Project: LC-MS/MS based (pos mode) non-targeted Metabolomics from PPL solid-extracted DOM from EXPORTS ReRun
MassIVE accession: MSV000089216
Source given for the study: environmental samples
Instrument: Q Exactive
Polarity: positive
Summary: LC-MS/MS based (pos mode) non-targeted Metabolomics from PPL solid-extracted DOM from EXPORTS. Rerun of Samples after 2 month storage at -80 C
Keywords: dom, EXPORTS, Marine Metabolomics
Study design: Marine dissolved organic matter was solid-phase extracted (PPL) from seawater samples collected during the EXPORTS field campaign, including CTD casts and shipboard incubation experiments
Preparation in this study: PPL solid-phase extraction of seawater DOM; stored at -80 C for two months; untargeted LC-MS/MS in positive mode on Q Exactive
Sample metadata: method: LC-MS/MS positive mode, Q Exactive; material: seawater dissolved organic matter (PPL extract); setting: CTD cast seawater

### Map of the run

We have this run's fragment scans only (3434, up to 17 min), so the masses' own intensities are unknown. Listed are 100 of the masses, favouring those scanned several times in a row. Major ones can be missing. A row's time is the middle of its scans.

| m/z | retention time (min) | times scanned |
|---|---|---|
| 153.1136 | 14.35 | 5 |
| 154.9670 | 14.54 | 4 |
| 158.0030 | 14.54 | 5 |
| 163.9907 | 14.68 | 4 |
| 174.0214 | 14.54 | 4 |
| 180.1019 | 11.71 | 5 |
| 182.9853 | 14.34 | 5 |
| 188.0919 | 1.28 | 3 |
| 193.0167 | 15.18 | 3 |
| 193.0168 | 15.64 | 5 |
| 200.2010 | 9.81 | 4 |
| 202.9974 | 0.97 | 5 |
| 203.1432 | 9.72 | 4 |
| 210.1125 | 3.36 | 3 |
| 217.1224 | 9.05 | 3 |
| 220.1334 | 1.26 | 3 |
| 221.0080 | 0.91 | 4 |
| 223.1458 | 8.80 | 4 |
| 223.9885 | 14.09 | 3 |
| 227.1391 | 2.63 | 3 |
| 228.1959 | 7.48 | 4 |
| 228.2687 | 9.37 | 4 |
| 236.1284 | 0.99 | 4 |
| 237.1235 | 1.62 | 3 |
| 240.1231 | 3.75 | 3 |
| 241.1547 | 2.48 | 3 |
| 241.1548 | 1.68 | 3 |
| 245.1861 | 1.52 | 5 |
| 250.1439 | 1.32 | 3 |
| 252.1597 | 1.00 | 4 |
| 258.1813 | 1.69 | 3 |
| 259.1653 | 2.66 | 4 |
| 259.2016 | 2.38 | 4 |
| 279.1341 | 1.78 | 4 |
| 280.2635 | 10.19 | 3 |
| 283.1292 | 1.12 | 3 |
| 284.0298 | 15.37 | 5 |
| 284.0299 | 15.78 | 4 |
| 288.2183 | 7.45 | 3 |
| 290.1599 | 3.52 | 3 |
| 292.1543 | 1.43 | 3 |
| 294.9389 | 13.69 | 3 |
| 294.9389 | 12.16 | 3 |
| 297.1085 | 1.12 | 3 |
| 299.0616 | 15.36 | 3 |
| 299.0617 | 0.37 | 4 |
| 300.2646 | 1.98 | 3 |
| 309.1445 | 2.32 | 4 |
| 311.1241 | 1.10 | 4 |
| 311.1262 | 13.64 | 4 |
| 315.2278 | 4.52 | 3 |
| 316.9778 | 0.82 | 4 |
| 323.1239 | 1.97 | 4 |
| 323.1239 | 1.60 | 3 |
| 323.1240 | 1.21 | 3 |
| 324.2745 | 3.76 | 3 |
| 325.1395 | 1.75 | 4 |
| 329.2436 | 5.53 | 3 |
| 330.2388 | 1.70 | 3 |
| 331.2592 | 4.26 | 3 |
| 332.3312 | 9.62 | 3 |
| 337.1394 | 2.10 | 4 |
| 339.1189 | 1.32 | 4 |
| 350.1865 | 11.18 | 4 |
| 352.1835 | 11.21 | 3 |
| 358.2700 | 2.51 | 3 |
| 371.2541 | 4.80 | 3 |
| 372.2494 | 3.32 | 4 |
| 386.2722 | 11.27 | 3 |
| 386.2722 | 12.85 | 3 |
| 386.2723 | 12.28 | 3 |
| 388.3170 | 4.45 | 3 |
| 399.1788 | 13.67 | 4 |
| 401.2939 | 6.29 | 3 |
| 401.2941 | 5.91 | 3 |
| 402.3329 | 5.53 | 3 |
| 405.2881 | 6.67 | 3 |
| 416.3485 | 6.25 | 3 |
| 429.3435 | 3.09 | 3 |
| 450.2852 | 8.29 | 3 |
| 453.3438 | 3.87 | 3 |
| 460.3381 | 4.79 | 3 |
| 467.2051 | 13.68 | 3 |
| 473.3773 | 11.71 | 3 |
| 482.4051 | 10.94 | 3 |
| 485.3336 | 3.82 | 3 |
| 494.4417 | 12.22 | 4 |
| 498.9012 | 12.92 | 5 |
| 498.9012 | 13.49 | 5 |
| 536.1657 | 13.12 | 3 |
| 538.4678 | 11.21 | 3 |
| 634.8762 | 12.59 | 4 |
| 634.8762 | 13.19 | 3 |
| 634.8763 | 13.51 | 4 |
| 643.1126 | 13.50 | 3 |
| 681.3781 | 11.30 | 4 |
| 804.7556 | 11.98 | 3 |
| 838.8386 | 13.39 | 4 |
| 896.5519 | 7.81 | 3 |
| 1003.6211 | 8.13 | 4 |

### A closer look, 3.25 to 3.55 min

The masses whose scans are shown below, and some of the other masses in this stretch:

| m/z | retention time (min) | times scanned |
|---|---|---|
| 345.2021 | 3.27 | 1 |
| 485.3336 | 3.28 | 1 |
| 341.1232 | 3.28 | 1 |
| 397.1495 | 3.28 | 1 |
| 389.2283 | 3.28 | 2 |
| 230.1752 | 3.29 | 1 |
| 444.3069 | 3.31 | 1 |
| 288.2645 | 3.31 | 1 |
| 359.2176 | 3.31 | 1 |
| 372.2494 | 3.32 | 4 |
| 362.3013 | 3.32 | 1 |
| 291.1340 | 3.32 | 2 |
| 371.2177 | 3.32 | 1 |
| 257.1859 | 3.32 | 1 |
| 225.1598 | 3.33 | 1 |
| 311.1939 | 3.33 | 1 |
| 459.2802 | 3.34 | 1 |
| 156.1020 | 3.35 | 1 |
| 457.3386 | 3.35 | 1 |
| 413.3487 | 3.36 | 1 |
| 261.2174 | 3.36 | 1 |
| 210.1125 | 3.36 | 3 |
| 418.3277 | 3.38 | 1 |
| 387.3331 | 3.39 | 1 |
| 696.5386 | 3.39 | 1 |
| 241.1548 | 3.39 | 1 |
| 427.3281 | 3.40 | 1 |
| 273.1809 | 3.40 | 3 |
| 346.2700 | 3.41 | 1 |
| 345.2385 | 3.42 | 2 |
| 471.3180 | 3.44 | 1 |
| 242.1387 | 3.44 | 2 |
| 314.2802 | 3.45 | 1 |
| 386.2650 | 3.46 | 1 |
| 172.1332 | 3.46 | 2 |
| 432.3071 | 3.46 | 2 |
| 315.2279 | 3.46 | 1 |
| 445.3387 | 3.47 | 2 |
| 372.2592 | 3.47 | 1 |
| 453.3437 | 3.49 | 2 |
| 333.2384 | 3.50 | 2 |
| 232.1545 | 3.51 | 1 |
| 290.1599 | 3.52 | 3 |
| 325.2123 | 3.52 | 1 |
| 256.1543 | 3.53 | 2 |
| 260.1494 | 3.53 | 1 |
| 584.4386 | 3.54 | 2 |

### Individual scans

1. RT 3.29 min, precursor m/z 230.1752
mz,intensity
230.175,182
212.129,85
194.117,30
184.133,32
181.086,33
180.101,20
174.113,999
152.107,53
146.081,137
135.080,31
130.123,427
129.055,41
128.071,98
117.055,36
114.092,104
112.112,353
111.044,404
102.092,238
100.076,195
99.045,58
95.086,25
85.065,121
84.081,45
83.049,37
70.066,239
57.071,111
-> [M+H]+ of C12H23NO3, probably Icaridin, CCC(C)OC(=O)N1CCCCC1CCO.
Possible structures for C12H23NO3 [M+H]+ (probability):
- Icaridin, CCC(C)OC(=O)N1CCCCC1CCO: 78%
- CC1CC(O)CC(C)N1C(=O)OC(C)(C)C: 3%
- other: 19%
Peak assignments:
- 230.175 = C12H24NO3+ (precursor)
- 174.113 = C8H16NO3+ (C4H8 lost)
- 152.107 = C9H14NO+
- 146.081 = C6H12NO3+ (C6H12 lost)
- 130.123 = C7H16NO+
- 129.055 = C6H9O3+
- 128.071 = C6H10NO2+
- 114.092 = C6H12NO+
- 112.112 = C7H14N+
- 111.044 = C6H7O2+
- 102.092 = C5H12NO+
- 100.076 = C5H10NO+
- 99.045 = C5H7O2+
- 85.065 = C5H9O+
- 84.081 = C5H10N+ tetrahydropyridinium (piperidine type)
- 70.066 = C4H8N+
- 57.071 = C4H9+

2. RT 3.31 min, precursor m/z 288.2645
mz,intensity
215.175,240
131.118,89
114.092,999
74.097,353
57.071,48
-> Tentative formulas, best first: C15H34N3O2+, score 0.78. If right, neutral C15H33N3O2, [M+H]+. Under C15H34N3O2+: fragment formulas: 215.175 C11H23N2O2+, 131.118 C6H15N2O+, 114.092 C6H12NO+, 74.097 C4H12N+, 57.071 C4H9+.

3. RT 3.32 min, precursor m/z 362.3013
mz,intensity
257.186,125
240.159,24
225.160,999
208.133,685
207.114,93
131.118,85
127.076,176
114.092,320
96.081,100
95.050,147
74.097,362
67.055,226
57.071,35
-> Tentative formulas, best first: C18H40N3O4+, score 0.14. Small ions: 131.118 C6H15N2O+, 127.076 C7H11O2+, 114.092 C6H12NO+, 96.081 C6H10N+, 95.050 C6H7O+, 74.097 C4H12N+.

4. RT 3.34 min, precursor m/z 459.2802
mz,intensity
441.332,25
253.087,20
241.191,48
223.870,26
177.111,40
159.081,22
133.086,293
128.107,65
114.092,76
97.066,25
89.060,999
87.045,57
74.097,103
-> [M+H]+ of C20H42O11, probably decaethylene glycol, OCCOCCOCCOCCOCCOCCOCCOCCOCCOCCO. Likely class: Organooxygen compounds.
Possible structures for C20H42O11 [M+H]+ (probability):
- decaethylene glycol, OCCOCCOCCOCCOCCOCCOCCOCCOCCOCCO: 88%
- other: 12%
Peak assignments:
- 133.086 = C6H13O3+
- 89.060 = C4H9O2+
- 87.045 = C4H7O2+

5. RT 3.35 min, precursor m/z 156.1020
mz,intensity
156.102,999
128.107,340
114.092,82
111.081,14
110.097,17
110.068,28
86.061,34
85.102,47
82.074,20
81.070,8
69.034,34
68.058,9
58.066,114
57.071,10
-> C8H14NO2+; most likely C8H13NO2 as [M+H]+. No structure assigned.
Possible structures for C8H13NO2 [M+H]+ (probability):
- 3,3,4,4-tetramethylpyrrolidine-2,5-dione, CC1(C)C(=O)NC(=O)C1(C)C: 12%
- 3-methyl-4-propan-2-ylpyrrolidine-2,5-dione, CC(C)C1C(=O)NC(=O)C1C: 3%
- other: 85%
Peak assignments:
- 156.102 = C8H14NO2+ (precursor)
- 128.107 = C7H14NO+ (CO lost)
- 114.092 = C6H12NO+ (C2H2O lost)
- 111.081 = C7H11O+ (CH3NO lost)
- 110.097 = C7H12N+ (CH2O2 lost)
- 86.061 = C4H8NO+ (C4H6O lost)
- 85.102 = C6H13+ (C2HNO2 lost)
- 69.034 = C4H5O+ (C4H9NO lost)
- 58.066 = C3H8N+ (C5H6O2 lost)

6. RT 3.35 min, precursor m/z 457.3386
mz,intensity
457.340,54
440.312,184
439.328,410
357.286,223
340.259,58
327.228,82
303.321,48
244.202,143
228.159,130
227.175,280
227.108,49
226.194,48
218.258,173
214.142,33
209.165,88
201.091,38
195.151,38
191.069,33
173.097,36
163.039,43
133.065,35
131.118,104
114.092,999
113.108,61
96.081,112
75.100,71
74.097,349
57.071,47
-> C23H45N4O5+; most likely C23H44N4O5 as [M+H]+. No structure assigned.
Peak assignments:
- 457.340 = C23H45N4O5+ (precursor)
- 440.312 = C23H42N3O5+ (NH3 lost)
- 439.328 = C23H43N4O4+ (H2O lost)
- 340.259 = C18H34N3O3+
- 244.202 = C12H26N3O2+
- 227.175 = C12H23N2O2+
- 209.165 = C12H21N2O+
- 163.039 = C9H7O3+
- 131.118 = C6H15N2O+
- 114.092 = C6H12NO+
- 113.108 = C6H13N2+
- 96.081 = C6H10N+
- 74.097 = C4H12N+
- 57.071 = C4H9+

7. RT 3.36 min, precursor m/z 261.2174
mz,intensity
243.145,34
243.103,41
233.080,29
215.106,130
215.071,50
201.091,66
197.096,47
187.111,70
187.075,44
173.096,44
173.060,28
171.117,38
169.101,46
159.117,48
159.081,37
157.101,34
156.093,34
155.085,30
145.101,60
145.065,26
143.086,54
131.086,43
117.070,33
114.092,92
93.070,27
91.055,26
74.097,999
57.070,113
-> Tentative formulas, best first: C13H29N2O3+, score 0.31. Small ions: 114.092 C6H12NO+, 74.097 C4H12N+, 57.070 C4H9+.

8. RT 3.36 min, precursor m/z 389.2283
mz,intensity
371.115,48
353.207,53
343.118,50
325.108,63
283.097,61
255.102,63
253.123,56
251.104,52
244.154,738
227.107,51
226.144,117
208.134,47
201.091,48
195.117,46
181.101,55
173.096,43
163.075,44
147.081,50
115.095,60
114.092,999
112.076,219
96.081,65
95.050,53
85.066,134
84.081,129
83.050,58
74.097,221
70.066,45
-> C18H33N2O7+; most likely C18H32N2O7 as [M+H]+. No structure assigned.
Peak assignments:
- 244.154 = C12H22NO4+
- 227.107 = C15H15O2+
- 226.144 = C12H20NO3+
- 208.134 = C12H18NO2+
- 201.091 = C13H13O2+
- 195.117 = C15H15+
- 181.101 = C14H13+
- 173.096 = C12H13O+
- 163.075 = C10H11O2+
- 147.081 = C10H11O+
- 114.092 = C6H12NO+
- 112.076 = C6H10NO+
- 96.081 = C6H10N+
- 95.050 = C6H7O+
- 85.066 = C5H9O+
- 84.081 = C5H10N+
- 83.050 = C5H7O+
- 74.097 = C4H12N+
- 70.066 = C4H8N+

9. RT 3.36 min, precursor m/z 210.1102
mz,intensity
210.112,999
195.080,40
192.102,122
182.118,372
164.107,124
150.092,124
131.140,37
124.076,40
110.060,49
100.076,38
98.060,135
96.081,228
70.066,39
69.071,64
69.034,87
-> Composition C9H17NNaO3+; not identified further. This ion alone may not settle the call.
Peak assignments:
- 210.112 = C9H17NNaO3+ (precursor)
- 150.092 = C9H12NO+
- 124.076 = C7H10NO+
- 110.060 = C6H8NO+
- 100.076 = C5H10NO+
- 98.060 = C5H8NO+
- 96.081 = C6H10N+
- 70.066 = C4H8N+
- 69.071 = C5H9+
- 69.034 = C4H5O+

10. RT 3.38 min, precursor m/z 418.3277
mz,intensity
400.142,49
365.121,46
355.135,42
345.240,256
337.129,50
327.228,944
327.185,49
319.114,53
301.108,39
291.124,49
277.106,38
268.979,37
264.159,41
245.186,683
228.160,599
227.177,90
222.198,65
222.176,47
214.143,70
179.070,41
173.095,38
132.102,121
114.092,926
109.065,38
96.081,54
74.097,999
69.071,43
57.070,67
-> Tentative composition C21H44N3O5+.
Peak assignments:
- 345.240 = C17H33N2O5+ (C4H11N lost)
- 245.186 = C12H25N2O3+
- 228.160 = C12H22NO3+
- 227.177 = C12H23N2O2+
- 222.198 = C13H24N3+
- 132.102 = C6H14NO2+
- 114.092 = C6H12NO+
- 96.081 = C6H10N+
- 74.097 = C4H12N+
- 69.071 = C5H9+
- 57.070 = C4H9+

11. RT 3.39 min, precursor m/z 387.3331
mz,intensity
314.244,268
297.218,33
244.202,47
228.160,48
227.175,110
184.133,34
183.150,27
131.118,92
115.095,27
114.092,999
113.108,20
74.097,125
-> Tentative formulas, best first: C20H43N4O3+, score 0.42. Small ions: 131.118 C6H15N2O+, 114.092 C6H12NO+, 74.097 C4H12N+.

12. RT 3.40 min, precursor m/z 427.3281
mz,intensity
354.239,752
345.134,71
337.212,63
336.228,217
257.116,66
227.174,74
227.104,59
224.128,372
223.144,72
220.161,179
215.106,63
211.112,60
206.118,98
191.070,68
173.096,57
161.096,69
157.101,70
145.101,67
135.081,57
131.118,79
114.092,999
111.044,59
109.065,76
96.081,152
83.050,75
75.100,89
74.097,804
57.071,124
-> Tentative composition C22H43N4O4+.
Peak assignments:
- 354.239 = C18H32N3O4+ (C4H11N lost)
- 227.104 = C10H15N2O4+
- 224.128 = C12H18NO3+
- 223.144 = C12H19N2O2+
- 215.106 = C14H15O2+
- 211.112 = C15H15O+
- 206.118 = C12H16NO2+
- 191.070 = C11H11O3+
- 161.096 = C11H13O+
- 157.101 = C12H13+
- 145.101 = C11H13+
- 135.081 = C9H11O+
- 131.118 = C6H15N2O+
- 114.092 = C6H12NO+
- 111.044 = C6H7O2+
- 109.065 = C7H9O+
- 96.081 = C6H10N+
- 83.050 = C5H7O+
- 74.097 = C4H12N+
- 57.071 = C4H9+

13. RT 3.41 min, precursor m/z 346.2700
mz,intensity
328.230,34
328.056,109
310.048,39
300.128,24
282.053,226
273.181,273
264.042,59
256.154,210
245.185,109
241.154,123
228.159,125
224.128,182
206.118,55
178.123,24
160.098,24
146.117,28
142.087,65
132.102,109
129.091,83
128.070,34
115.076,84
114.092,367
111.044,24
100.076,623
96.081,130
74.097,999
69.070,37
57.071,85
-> Tentative formulas, best first: C17H36N3O4+, score 0.24. Small ions: 142.087 C7H12NO2+, 132.102 C6H14NO2+, 129.091 C7H13O2+, 115.076 C6H11O2+, 114.092 C6H12NO+, 100.076 C5H10NO+, 96.081 C6H10N+, 74.097 C4H12N+.

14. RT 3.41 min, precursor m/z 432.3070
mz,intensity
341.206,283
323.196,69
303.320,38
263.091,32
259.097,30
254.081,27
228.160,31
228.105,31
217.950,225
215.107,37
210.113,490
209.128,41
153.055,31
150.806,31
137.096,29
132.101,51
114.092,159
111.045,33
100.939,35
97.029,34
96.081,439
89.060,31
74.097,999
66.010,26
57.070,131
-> Tentative composition C21H42N3O6+. This scan alone may not settle the call.
Peak assignments:
- 210.113 = C11H16NO3+
- 209.128 = C11H17N2O2+
- 114.092 = C6H12NO+
- 96.081 = C6H10N+
- 74.097 = C4H12N+
- 57.070 = C4H9+

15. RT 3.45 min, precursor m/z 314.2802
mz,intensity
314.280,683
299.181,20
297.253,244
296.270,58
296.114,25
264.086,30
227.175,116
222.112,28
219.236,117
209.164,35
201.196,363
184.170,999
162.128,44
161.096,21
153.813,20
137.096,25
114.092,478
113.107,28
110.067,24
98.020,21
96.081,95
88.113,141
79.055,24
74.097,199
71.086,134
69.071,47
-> Tentatively 6-amino-N-[6-oxo-6-(pentylamino)hexyl]hexanamide, CCCCCNC(=O)CCCCCNC(=O)CCCCCN or a related isomer (C17H35N3O2, [M+H]+).
Possible structures for C17H35N3O2 [M+H]+ (probability):
- 6-amino-N-[6-oxo-6-(pentylamino)hexyl]hexanamide, CCCCCNC(=O)CCCCCNC(=O)CCCCCN: 29%
- other: 71%
Peak assignments:
- 314.280 = C17H36N3O2+ (precursor)
- 296.270 = C17H34N3O+ (H2O lost)
- 201.196 = C11H25N2O+
- 184.170 = C11H22NO+
- 162.128 = C11H16N+
- 114.092 = C6H12NO+
- 96.081 = C6H10N+
- 88.113 = C5H14N+
- 74.097 = C4H12N+
- 71.086 = C5H11+
- 69.071 = C5H9+

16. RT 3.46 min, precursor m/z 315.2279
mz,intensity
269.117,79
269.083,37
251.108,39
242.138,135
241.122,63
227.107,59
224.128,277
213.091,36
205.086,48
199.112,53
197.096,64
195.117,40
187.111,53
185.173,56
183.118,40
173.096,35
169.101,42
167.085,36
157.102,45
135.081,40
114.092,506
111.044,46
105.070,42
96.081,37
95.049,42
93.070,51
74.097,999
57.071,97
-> Tentative composition C16H31N2O4+.
Peak assignments:
- 157.102 = C12H13+
- 135.081 = C9H11O+
- 114.092 = C6H12NO+
- 111.044 = C6H7O2+
- 105.070 = C8H9+
- 95.049 = C6H7O+
- 93.070 = C7H9+
- 74.097 = C4H12N+
- 57.071 = C4H9+

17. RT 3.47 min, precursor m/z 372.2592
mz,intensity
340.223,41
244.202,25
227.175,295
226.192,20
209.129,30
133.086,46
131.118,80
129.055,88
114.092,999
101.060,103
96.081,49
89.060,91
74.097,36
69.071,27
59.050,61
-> Small ions: 131.118 C6H15N2O+, 129.055 C6H9O3+, 114.092 C6H12NO+, 101.060 C5H9O2+, 89.060 C4H9O2+.

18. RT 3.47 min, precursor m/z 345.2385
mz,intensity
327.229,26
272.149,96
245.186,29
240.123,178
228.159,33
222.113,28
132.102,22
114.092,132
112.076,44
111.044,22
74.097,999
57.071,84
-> Tentative composition C17H33N2O5+.
Possible structures for C17H32N2O5 [M+H]+ (probability):
- CC(C)(C)OC(=O)NCCCCCC(=O)NCCCCCC(=O)O: 13%
- other: 87%
Peak assignments:
- 272.149 = C13H22NO5+ (C4H11N lost)
- 114.092 = C6H12NO+
- 112.076 = C6H10NO+
- 74.097 = C4H12N+
- 57.071 = C4H9+

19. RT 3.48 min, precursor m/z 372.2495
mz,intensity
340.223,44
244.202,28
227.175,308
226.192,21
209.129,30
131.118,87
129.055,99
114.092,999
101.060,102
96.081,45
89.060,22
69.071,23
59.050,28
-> C18H34N3O5+; most likely C18H33N3O5 as [M+H]+. No structure assigned.
Peak assignments:
- 340.223 = C17H30N3O4+ (CH4O lost)
- 227.175 = C12H23N2O2+
- 131.118 = C6H15N2O+
- 129.055 = C6H9O3+
- 114.092 = C6H12NO+
- 101.060 = C5H9O2+
- 96.081 = C6H10N+

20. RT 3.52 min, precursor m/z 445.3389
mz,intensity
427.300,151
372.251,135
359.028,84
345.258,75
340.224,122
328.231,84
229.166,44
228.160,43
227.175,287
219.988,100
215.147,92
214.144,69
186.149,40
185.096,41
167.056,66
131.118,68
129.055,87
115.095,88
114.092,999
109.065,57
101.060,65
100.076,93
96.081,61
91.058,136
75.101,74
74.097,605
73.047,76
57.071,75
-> Tentative formulas, best first: C22H45N4O5+, score 0.08. Small ions: 131.118 C6H15N2O+, 129.055 C6H9O3+, 114.092 C6H12NO+, 109.065 C7H9O+, 101.060 C5H9O2+, 100.076 C5H10NO+, 96.081 C6H10N+, 74.097 C4H12N+.

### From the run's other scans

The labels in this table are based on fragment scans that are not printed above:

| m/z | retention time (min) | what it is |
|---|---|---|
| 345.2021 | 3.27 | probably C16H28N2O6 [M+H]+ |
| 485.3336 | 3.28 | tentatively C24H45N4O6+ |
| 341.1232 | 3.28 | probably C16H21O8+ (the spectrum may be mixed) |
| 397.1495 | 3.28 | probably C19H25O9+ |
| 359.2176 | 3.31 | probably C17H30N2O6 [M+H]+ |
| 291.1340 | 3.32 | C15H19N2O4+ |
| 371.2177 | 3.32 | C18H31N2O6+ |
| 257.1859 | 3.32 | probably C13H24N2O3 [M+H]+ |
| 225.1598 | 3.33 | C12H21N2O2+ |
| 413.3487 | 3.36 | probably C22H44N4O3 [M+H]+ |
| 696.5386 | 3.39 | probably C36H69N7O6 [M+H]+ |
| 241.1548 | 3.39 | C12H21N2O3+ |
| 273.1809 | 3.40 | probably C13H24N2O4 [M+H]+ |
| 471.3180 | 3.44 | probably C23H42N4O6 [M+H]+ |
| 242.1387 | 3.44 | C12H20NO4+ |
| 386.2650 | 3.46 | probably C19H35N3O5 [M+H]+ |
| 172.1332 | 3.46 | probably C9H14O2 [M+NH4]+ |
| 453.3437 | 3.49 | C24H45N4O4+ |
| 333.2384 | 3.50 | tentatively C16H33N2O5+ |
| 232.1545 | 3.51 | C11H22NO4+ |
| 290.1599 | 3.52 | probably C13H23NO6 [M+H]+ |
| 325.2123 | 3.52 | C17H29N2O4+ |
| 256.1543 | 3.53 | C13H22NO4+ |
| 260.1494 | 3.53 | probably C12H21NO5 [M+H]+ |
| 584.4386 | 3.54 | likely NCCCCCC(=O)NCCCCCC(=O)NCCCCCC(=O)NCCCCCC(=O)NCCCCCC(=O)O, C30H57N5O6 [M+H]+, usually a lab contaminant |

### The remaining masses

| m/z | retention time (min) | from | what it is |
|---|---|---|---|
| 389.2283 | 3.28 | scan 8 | probably C18H32N2O7 [M+H]+ |
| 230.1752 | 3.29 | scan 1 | likely Icaridin, C12H23NO3 [M+H]+ |
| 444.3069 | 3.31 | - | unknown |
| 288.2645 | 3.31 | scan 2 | unknown |
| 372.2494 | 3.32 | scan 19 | probably C18H33N3O5 [M+H]+ |
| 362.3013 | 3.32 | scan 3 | unknown |
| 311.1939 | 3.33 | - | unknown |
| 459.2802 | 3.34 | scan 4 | likely decaethylene glycol, C20H42O11 [M+H]+, usually a lab contaminant |
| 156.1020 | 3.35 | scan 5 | probably C8H13NO2 [M+H]+ |
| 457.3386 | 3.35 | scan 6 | probably C23H44N4O5 [M+H]+ |
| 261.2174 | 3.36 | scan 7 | unknown |
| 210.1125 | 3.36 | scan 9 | probably C9H17NNaO3+ |
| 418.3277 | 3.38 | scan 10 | tentatively C21H44N3O5+ |
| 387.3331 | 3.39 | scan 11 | unknown |
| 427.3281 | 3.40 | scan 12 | tentatively C22H43N4O4+ |
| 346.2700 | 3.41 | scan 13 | unknown |
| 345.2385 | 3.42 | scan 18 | tentatively C17H33N2O5+ |
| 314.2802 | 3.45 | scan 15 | tentatively 6-amino-N-[6-oxo-6-(pentylamino)hexyl]hexanamide or an isomer, C17H35N3O2 [M+H]+, usually a lab contaminant |
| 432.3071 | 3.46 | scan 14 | tentatively C21H42N3O6+ |
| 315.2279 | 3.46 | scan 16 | tentatively C16H31N2O4+ |
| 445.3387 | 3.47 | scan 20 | unknown |
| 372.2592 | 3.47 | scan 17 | unknown |